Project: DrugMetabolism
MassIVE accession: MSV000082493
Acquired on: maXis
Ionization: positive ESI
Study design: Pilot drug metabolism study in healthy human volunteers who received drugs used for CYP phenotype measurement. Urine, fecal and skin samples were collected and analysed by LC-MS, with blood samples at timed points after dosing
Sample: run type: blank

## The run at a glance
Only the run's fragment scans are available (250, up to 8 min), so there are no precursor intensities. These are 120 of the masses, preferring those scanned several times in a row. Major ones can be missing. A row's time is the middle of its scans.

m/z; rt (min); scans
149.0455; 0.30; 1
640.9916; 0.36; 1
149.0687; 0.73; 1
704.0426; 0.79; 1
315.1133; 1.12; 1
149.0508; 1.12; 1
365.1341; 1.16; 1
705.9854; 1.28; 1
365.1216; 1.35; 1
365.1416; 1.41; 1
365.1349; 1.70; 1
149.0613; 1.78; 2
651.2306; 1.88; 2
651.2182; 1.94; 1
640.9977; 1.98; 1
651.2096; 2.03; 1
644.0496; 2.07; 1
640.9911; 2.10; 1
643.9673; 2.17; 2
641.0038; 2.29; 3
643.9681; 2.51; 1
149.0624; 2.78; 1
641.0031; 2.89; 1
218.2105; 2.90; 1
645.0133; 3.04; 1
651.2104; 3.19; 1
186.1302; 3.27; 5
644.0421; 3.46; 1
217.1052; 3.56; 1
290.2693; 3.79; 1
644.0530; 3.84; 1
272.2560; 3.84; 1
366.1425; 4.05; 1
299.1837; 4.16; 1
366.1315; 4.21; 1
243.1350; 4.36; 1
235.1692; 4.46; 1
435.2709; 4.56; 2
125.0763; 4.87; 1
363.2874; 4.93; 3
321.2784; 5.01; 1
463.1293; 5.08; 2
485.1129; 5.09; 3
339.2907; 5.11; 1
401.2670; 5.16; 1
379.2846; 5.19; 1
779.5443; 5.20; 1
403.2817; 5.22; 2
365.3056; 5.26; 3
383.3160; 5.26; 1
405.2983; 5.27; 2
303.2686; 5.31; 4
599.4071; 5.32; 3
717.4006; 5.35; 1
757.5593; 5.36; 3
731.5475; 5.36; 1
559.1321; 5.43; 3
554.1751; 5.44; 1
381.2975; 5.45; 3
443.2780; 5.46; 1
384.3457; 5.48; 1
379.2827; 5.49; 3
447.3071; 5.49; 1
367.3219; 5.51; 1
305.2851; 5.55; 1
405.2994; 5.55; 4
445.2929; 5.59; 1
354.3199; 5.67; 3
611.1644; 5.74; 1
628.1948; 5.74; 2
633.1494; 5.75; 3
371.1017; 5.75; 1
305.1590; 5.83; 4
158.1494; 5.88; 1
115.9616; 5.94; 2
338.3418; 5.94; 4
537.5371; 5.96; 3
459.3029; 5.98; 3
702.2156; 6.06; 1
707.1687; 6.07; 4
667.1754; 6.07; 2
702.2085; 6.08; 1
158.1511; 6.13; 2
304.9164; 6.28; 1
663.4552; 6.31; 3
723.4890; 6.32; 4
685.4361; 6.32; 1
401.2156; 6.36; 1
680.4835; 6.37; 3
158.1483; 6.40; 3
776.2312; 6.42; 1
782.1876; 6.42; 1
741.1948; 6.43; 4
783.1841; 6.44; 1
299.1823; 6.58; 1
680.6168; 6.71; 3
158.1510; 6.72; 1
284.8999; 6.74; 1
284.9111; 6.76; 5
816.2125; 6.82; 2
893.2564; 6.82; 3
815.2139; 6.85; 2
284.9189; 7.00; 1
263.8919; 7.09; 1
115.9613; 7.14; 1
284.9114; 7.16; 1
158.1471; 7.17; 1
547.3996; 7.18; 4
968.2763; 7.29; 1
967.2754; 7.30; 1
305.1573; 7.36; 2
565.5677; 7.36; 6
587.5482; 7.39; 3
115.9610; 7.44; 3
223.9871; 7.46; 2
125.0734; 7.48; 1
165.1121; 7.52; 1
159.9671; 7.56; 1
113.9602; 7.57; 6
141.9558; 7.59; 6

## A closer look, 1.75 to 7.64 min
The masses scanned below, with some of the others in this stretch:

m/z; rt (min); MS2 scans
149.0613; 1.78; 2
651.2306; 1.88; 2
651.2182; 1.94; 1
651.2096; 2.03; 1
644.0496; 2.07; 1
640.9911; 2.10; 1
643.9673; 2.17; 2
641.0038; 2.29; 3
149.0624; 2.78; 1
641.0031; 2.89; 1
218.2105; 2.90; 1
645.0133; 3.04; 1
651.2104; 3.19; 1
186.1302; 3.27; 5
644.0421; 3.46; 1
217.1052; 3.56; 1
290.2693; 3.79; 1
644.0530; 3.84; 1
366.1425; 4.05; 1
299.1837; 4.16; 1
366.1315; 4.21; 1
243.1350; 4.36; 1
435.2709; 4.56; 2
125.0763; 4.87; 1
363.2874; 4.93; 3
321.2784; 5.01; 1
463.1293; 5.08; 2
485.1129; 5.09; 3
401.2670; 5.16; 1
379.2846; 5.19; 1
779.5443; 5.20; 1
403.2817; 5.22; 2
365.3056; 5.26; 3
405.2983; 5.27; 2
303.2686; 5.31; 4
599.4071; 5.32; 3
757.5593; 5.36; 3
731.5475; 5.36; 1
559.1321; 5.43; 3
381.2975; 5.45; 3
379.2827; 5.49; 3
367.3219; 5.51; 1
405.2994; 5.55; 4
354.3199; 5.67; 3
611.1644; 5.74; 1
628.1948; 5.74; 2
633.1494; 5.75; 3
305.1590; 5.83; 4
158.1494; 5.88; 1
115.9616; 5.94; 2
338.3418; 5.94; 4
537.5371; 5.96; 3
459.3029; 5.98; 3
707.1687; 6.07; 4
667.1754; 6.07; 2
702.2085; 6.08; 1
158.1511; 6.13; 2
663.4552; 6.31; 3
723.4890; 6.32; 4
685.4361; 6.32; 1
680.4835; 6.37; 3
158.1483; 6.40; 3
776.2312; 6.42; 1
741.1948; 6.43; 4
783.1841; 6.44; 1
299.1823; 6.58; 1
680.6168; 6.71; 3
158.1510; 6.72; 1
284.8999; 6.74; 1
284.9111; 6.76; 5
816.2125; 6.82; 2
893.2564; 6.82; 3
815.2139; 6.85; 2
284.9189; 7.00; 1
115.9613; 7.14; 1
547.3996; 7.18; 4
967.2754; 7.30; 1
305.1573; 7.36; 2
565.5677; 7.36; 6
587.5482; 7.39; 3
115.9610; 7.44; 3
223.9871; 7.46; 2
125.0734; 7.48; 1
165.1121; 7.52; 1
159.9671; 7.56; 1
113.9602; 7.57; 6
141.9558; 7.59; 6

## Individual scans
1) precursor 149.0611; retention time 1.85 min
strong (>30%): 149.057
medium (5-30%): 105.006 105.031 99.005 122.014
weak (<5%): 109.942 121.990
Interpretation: Tentative composition C9H9O2+. A better scan would help confirm this.

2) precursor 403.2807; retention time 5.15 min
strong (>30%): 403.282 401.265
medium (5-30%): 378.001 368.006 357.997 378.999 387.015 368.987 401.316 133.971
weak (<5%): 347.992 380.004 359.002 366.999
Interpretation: Tentative composition C23H40NaO4+. A better scan would help confirm this.

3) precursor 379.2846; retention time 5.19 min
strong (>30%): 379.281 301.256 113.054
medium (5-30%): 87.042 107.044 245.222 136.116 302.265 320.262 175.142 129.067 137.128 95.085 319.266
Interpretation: Tentative composition C23H39O4+. Much of the strong signal is not assigned to this ion.

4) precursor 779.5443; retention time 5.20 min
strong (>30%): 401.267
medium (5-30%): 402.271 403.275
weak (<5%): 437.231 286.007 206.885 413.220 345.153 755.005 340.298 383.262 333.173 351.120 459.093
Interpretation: The ion is C46H76NaO8+. Confidence 0.94.

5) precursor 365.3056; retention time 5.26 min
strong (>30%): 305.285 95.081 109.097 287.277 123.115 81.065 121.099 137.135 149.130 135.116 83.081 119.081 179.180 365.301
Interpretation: The ion is C23H41O3+.

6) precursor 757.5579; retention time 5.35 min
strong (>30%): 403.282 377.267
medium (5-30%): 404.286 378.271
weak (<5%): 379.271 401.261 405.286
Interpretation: Tentative composition C39H81O13+. A better scan would help confirm this. Confidence 0.54.
Fragment ions: 403.282 = C25H39O4+; 377.267 = C23H37O4+

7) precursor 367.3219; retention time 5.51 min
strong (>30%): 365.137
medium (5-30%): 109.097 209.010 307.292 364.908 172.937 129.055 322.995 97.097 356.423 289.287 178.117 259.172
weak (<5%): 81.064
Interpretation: Tentative composition C23H43O3+. Another ion of the same compound would help confirm this. Much of the strong signal is not assigned to this ion.

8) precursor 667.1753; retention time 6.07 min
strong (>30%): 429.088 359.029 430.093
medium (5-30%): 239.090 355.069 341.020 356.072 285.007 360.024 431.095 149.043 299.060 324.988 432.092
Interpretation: Reads as siloxane background ion. Confidence 0.95.

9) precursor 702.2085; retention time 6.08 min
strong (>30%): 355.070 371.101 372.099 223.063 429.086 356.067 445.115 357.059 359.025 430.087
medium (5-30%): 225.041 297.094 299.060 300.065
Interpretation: Reads as siloxane background ion. Confidence 0.95.

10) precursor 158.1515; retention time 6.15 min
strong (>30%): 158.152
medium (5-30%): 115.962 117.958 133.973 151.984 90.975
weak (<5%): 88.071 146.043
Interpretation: Reads as inorganic or metal-containing ion. Confidence 0.80.

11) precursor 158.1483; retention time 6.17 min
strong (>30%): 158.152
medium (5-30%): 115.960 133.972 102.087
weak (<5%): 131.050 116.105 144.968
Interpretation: Reads as inorganic or metal-containing ion. A better scan would help confirm this. Confidence 0.64.

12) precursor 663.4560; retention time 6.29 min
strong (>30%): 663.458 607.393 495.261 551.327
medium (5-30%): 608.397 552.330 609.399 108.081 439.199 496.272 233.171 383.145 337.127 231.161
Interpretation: Tentative: Tris(2,4-di-tert-butylphenyl)phosphate (C42H63O4P, [M+H]+), CC(C)(C)c1ccc(OP(=O)(Oc2ccc(C(C)(C)C)cc2C(C)(C)C)Oc2ccc(C(C)(C)C)cc2C(C)(C)C)c(C(C)(C)C)c1, or a close isomer. Class: Organic acids and derivatives > Organic phosphoric acids and derivatives.
Fragment ions: 663.458 = C42H64O4P+ precursor; 607.393 = C38H56O4P+ (loss of C4H8); 551.327 = C34H48O4P+

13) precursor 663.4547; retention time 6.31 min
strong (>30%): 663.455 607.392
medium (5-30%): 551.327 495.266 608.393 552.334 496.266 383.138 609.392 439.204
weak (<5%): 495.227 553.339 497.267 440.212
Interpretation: Tentative: Tris(2,4-di-tert-butylphenyl)phosphate (C42H63O4P, [M+H]+), CC(C)(C)c1ccc(OP(=O)(Oc2ccc(C(C)(C)C)cc2C(C)(C)C)Oc2ccc(C(C)(C)C)cc2C(C)(C)C)c(C(C)(C)C)c1, or a close isomer. (Organic acids and derivatives > Organic phosphoric acids and derivatives).
Fragment ions: 663.455 = C42H64O4P+ precursor; 607.392 = C38H56O4P+ (loss of C4H8); 551.327 = C34H48O4P+; 495.266 = C30H40O4P+; 439.204 = C26H32O4P+; 383.138 = C22H24O4P+

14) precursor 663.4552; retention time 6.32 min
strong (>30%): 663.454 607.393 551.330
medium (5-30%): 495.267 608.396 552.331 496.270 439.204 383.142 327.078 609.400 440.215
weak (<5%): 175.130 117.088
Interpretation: [M+H]+ of Tris(2,4-di-tert-butylphenyl)phosphate (C42H63O4P); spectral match. CC(C)(C)c1ccc(OP(=O)(Oc2ccc(C(C)(C)C)cc2C(C)(C)C)Oc2ccc(C(C)(C)C)cc2C(C)(C)C)c(C(C)(C)C)c1. Belongs to Organic phosphoric acids and derivatives.
Fragment ions: 663.454 = C42H64O4P+ precursor; 607.393 = C38H56O4P+ (loss of C4H8); 551.330 = C34H48O4P+; 495.267 = C30H40O4P+; 439.204 = C26H32O4P+; 383.142 = C22H24O4P+

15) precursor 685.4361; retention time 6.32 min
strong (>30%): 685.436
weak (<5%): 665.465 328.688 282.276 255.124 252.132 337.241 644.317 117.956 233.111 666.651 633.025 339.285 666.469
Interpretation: Appears at about the same time as scan 14, and the two masses fit one molecule, C42H63O4P, as [M+H]+ there and [M+Na]+ here. The ion is then C42H63NaO4P+.

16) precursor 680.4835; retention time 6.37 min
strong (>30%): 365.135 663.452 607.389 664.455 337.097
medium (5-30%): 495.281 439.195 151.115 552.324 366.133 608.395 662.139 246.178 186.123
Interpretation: Comes out with scan 14, and together they fit one molecule, C42H63O4P, as [M+H]+ there and [M+NH4]+ here. That would make the ion C42H67NO4P+.

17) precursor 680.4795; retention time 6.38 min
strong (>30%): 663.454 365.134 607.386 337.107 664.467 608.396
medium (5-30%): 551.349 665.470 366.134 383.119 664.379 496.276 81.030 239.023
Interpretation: Elutes with scan 14, and together they fit one molecule, C42H63O4P, as [M+H]+ there and [M+NH4]+ here. The ion is then C42H67NO4P+.

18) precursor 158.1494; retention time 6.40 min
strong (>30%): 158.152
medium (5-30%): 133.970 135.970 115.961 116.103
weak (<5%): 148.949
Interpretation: Reads as inorganic or metal-containing ion. A better scan would help confirm this. Confidence 0.76.

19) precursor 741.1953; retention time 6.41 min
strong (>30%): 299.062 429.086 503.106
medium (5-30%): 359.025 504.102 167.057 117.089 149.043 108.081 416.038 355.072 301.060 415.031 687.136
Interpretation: Reads as siloxane background ion. Confidence 0.95.

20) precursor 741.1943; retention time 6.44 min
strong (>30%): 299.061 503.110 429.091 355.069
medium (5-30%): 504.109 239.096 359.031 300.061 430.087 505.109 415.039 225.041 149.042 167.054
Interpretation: Reads as siloxane background ion. Confidence 0.95.

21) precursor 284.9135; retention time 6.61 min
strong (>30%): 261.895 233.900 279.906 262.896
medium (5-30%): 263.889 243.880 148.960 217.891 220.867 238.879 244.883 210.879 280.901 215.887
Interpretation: Reads as inorganic or metal-containing ion. Confidence 0.80.

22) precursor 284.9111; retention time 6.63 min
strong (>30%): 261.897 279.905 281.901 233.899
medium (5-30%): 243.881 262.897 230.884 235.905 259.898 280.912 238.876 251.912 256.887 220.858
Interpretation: Reads as inorganic or metal-containing ion. A better scan would help confirm this. Confidence 0.73.

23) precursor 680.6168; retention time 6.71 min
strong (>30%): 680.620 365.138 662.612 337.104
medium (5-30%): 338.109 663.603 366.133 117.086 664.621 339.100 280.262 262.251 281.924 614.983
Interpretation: Tentative composition C42H82NO5+.

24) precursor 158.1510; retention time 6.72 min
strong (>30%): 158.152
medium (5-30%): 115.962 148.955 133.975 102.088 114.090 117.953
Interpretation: Reads as inorganic or metal-containing ion. Confidence 0.80.

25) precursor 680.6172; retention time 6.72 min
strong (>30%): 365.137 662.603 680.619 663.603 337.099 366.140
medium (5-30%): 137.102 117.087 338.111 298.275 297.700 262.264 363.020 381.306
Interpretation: Tentative composition C42H82NO5+.

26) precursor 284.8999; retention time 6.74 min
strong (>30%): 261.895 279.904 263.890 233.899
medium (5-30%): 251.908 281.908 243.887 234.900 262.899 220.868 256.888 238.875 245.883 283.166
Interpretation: Reads as inorganic or metal-containing ion. Confidence 0.80.

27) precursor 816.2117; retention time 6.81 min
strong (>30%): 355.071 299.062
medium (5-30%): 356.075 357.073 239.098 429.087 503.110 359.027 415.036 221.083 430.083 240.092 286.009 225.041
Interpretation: Reads as siloxane background ion. Confidence 0.95.

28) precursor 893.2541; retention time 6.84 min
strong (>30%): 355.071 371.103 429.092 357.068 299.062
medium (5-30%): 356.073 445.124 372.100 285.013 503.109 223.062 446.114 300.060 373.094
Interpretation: Reads as siloxane background ion. A better scan would help confirm this. Confidence 0.93.

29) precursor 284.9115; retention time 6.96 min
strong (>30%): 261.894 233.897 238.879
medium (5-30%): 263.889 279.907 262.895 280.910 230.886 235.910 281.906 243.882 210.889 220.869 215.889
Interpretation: Reads as inorganic or metal-containing ion. A better scan would help confirm this. Confidence 0.75.

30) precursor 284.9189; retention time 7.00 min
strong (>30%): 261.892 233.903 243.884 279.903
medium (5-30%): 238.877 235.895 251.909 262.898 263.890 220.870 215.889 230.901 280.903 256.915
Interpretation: Reads as inorganic or metal-containing ion. A better scan would help confirm this. Confidence 0.74.

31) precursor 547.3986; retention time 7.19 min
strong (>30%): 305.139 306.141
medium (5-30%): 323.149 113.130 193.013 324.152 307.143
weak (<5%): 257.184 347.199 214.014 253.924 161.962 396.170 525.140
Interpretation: Tentatively Tris(2-ethylhexyl)trimellitate, CCCCC(CC)COC(=O)c1ccc(C(=O)OCC(CC)CCCC)c(C(=O)OCC(CC)CCCC)c1 or a related isomer (C33H54O6, [M+H]+). A better scan would help confirm this. Confidence 0.52.
Possible structures for C33H54O6 [M+H]+ (probability): Tris(2-ethylhexyl)trimellitate, CCCCC(CC)COC(=O)c1ccc(C(=O)OCC(CC)CCCC)c(C(=O)OCC(CC)CCCC)c1, p=0.31; tris(2-methylheptyl) benzene-1,2,4-tricarboxylate, CCCCCC(C)COC(=O)c1ccc(C(=O)OCC(C)CCCCC)c(C(=O)OCC(C)CCCCC)c1, p=0.17; trioctyl benzene-1,2,4-tricarboxylate, CCCCCCCCOC(=O)c1ccc(C(=O)OCCCCCCCC)c(C(=O)OCCCCCCCC)c1, p=0.11; CCCCCC(C)COC(=O)c1ccc(C(=O)OCCC(C)CCCC)c(C(=O)OCCCCC(C)CC)c1, p=0.04; not listed, p=0.37
Fragment ions: 323.149 = C17H23O6+; 305.139 = C17H21O5+; 193.013 = C9H5O5+

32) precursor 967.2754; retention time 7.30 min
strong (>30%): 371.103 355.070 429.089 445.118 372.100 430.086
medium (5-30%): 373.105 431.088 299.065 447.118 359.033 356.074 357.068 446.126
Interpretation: Reads as siloxane background ion. A better scan would help confirm this. Confidence 0.93.

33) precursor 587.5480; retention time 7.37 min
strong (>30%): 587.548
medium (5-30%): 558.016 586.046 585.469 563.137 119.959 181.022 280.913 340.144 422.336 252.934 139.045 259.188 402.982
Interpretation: The ion is C36H72N2NaO2+. Another ion of the same compound would help confirm this.

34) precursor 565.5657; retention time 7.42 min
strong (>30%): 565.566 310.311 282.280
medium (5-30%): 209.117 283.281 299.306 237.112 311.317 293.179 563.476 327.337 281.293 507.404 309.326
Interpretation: Likely N-[2-(hexadecanoylamino)ethyl]octadecanamide, CCCCCCCCCCCCCCCCCC(=O)NCCNC(=O)CCCCCCCCCCCCCCC or a close isomer (C36H72N2O2, [M+H]+). Confidence 0.77.
Fragment ions: 565.566 = C36H73N2O2+ precursor; 327.337 = C20H43N2O+; 310.311 = C20H40NO+; 309.326 = C20H41N2+; 299.306 = C18H39N2O+; 282.280 = C18H36NO+; 281.293 = C18H37N2+

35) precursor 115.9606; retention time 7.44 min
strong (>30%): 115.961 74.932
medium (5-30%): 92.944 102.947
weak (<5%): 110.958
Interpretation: Reads as inorganic or metal-containing ion. Confidence 0.80.

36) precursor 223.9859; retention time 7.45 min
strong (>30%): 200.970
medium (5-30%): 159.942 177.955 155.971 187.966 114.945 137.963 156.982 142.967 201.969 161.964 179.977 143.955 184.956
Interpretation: Reads as inorganic or metal-containing ion. A better scan would help confirm this. Confidence 0.76.

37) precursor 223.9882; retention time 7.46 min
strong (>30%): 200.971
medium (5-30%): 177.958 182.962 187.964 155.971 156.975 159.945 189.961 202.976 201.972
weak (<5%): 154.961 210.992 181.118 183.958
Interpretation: Reads as inorganic or metal-containing ion. A better scan would help confirm this. Confidence 0.78.

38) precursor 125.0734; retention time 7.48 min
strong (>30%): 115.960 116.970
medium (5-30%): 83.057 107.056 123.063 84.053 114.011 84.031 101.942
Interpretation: Reads as inorganic or metal-containing ion. Confidence 0.80.

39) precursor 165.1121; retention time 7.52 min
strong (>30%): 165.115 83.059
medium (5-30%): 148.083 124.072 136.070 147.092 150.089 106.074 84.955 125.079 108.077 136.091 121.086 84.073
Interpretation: The ion is C8H13N4+. A better scan would help confirm this.

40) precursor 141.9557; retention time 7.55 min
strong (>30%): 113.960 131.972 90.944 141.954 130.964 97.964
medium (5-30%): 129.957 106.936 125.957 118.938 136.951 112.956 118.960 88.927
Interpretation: Reads as inorganic or metal-containing ion. Confidence 0.80.

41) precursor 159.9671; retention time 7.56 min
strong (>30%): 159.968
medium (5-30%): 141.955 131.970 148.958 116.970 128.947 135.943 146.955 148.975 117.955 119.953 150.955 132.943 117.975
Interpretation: Reads as inorganic or metal-containing ion. A better scan would help confirm this. Confidence 0.74.

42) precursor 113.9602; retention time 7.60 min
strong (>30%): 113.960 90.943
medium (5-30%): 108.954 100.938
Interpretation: Reads as inorganic or metal-containing ion. Confidence 0.80.

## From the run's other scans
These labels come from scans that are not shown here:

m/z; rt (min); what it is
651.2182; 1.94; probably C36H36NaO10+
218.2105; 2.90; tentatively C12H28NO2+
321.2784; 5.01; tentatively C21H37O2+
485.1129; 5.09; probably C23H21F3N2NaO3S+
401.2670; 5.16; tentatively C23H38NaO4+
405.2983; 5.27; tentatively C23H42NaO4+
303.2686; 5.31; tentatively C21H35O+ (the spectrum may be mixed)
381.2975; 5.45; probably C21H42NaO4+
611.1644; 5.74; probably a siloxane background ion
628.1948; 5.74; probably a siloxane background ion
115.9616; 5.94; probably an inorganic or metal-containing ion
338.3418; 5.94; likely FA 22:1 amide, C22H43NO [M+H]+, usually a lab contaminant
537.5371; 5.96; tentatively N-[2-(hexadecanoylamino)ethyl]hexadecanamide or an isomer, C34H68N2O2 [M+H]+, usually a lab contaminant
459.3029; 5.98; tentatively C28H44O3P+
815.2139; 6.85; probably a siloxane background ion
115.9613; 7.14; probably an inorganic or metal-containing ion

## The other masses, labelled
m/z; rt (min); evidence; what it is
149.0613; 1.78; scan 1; tentatively C9H9O2+
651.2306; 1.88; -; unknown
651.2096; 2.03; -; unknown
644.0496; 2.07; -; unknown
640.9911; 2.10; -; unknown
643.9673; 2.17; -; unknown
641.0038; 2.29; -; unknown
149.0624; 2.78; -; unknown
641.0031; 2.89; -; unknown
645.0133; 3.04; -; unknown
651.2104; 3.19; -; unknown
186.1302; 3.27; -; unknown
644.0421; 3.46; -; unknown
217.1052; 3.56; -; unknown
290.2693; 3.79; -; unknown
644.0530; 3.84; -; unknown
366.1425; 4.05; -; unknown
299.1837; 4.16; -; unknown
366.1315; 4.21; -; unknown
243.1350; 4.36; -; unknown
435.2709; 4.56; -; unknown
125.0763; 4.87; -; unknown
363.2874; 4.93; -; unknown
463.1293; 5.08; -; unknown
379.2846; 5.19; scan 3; tentatively C23H39O4+ (the spectrum may be mixed)
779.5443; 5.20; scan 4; C46H76NaO8+
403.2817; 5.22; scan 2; tentatively C23H40NaO4+
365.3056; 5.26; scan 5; probably C23H41O3+
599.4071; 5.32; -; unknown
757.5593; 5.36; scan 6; tentatively C39H81O13+
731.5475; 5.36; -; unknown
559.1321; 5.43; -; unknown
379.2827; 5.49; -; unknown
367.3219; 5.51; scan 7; tentatively C23H43O3+ (the spectrum may be mixed)
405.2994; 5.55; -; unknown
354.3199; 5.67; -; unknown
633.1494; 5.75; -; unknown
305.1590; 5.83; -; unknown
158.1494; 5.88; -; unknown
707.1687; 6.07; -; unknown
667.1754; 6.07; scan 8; probably a siloxane background ion
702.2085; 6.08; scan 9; probably a siloxane background ion
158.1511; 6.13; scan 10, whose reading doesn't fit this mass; unknown
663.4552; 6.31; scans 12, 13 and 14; putatively Tris(2,4-di-tert-butylphenyl)phosphate, C42H63O4P [M+H]+, usually a lab contaminant
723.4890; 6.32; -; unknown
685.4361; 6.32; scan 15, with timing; probably [M+Na]+ of the molecule that gives 663.4552 (putatively Tris(2,4-di-tert-butylphenyl)phosphate), usually a lab contaminant
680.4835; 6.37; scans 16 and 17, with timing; probably [M+NH4]+ of the molecule that gives 663.4552 (putatively Tris(2,4-di-tert-butylphenyl)phosphate), usually a lab contaminant
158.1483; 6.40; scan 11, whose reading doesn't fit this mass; unknown
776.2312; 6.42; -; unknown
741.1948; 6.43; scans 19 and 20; probably a siloxane background ion
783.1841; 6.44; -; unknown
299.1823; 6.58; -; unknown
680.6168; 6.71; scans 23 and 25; tentatively C42H82NO5+
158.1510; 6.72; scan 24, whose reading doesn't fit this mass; unknown
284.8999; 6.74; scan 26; probably an inorganic or metal-containing ion
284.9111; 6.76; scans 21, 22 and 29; probably an inorganic or metal-containing ion
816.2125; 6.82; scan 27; probably a siloxane background ion
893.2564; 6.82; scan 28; probably a siloxane background ion
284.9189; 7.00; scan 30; probably an inorganic or metal-containing ion
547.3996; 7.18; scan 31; tentatively Tris(2-ethylhexyl)trimellitate or an isomer, C33H54O6 [M+H]+, usually a lab contaminant
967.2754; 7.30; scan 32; probably a siloxane background ion
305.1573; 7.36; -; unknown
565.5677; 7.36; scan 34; likely N-[2-(hexadecanoylamino)ethyl]octadecanamide or an isomer, C36H72N2O2 [M+H]+, usually a lab contaminant
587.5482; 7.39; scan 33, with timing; probably [M+Na]+ of the molecule that gives 565.5677 (likely N-[2-(hexadecanoylamino)ethyl]octadecanamide or an isomer), usually a lab contaminant
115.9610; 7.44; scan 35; probably an inorganic or metal-containing ion
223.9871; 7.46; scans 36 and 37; probably an inorganic or metal-containing ion
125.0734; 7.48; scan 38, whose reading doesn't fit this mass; unknown
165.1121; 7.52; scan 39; probably C8H13N4+
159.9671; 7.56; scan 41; probably an inorganic or metal-containing ion
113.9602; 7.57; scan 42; probably an inorganic or metal-containing ion
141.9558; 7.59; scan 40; probably an inorganic or metal-containing ion

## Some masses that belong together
- At 6.31 min, 3 masses probably come from one molecule, putatively Tris(2,4-di-tert-butylphenyl)phosphate (C42H63O4P), usually a lab contaminant: 663.4552 [M+H]+, 685.4361 [M+Na]+ and 680.4835 [M+NH4]+.
- At 7.36 min, 2 masses probably come from one molecule, likely N-[2-(hexadecanoylamino)ethyl]octadecanamide or an isomer (C36H72N2O2), usually a lab contaminant: 565.5677 [M+H]+ and 587.5482 [M+Na]+.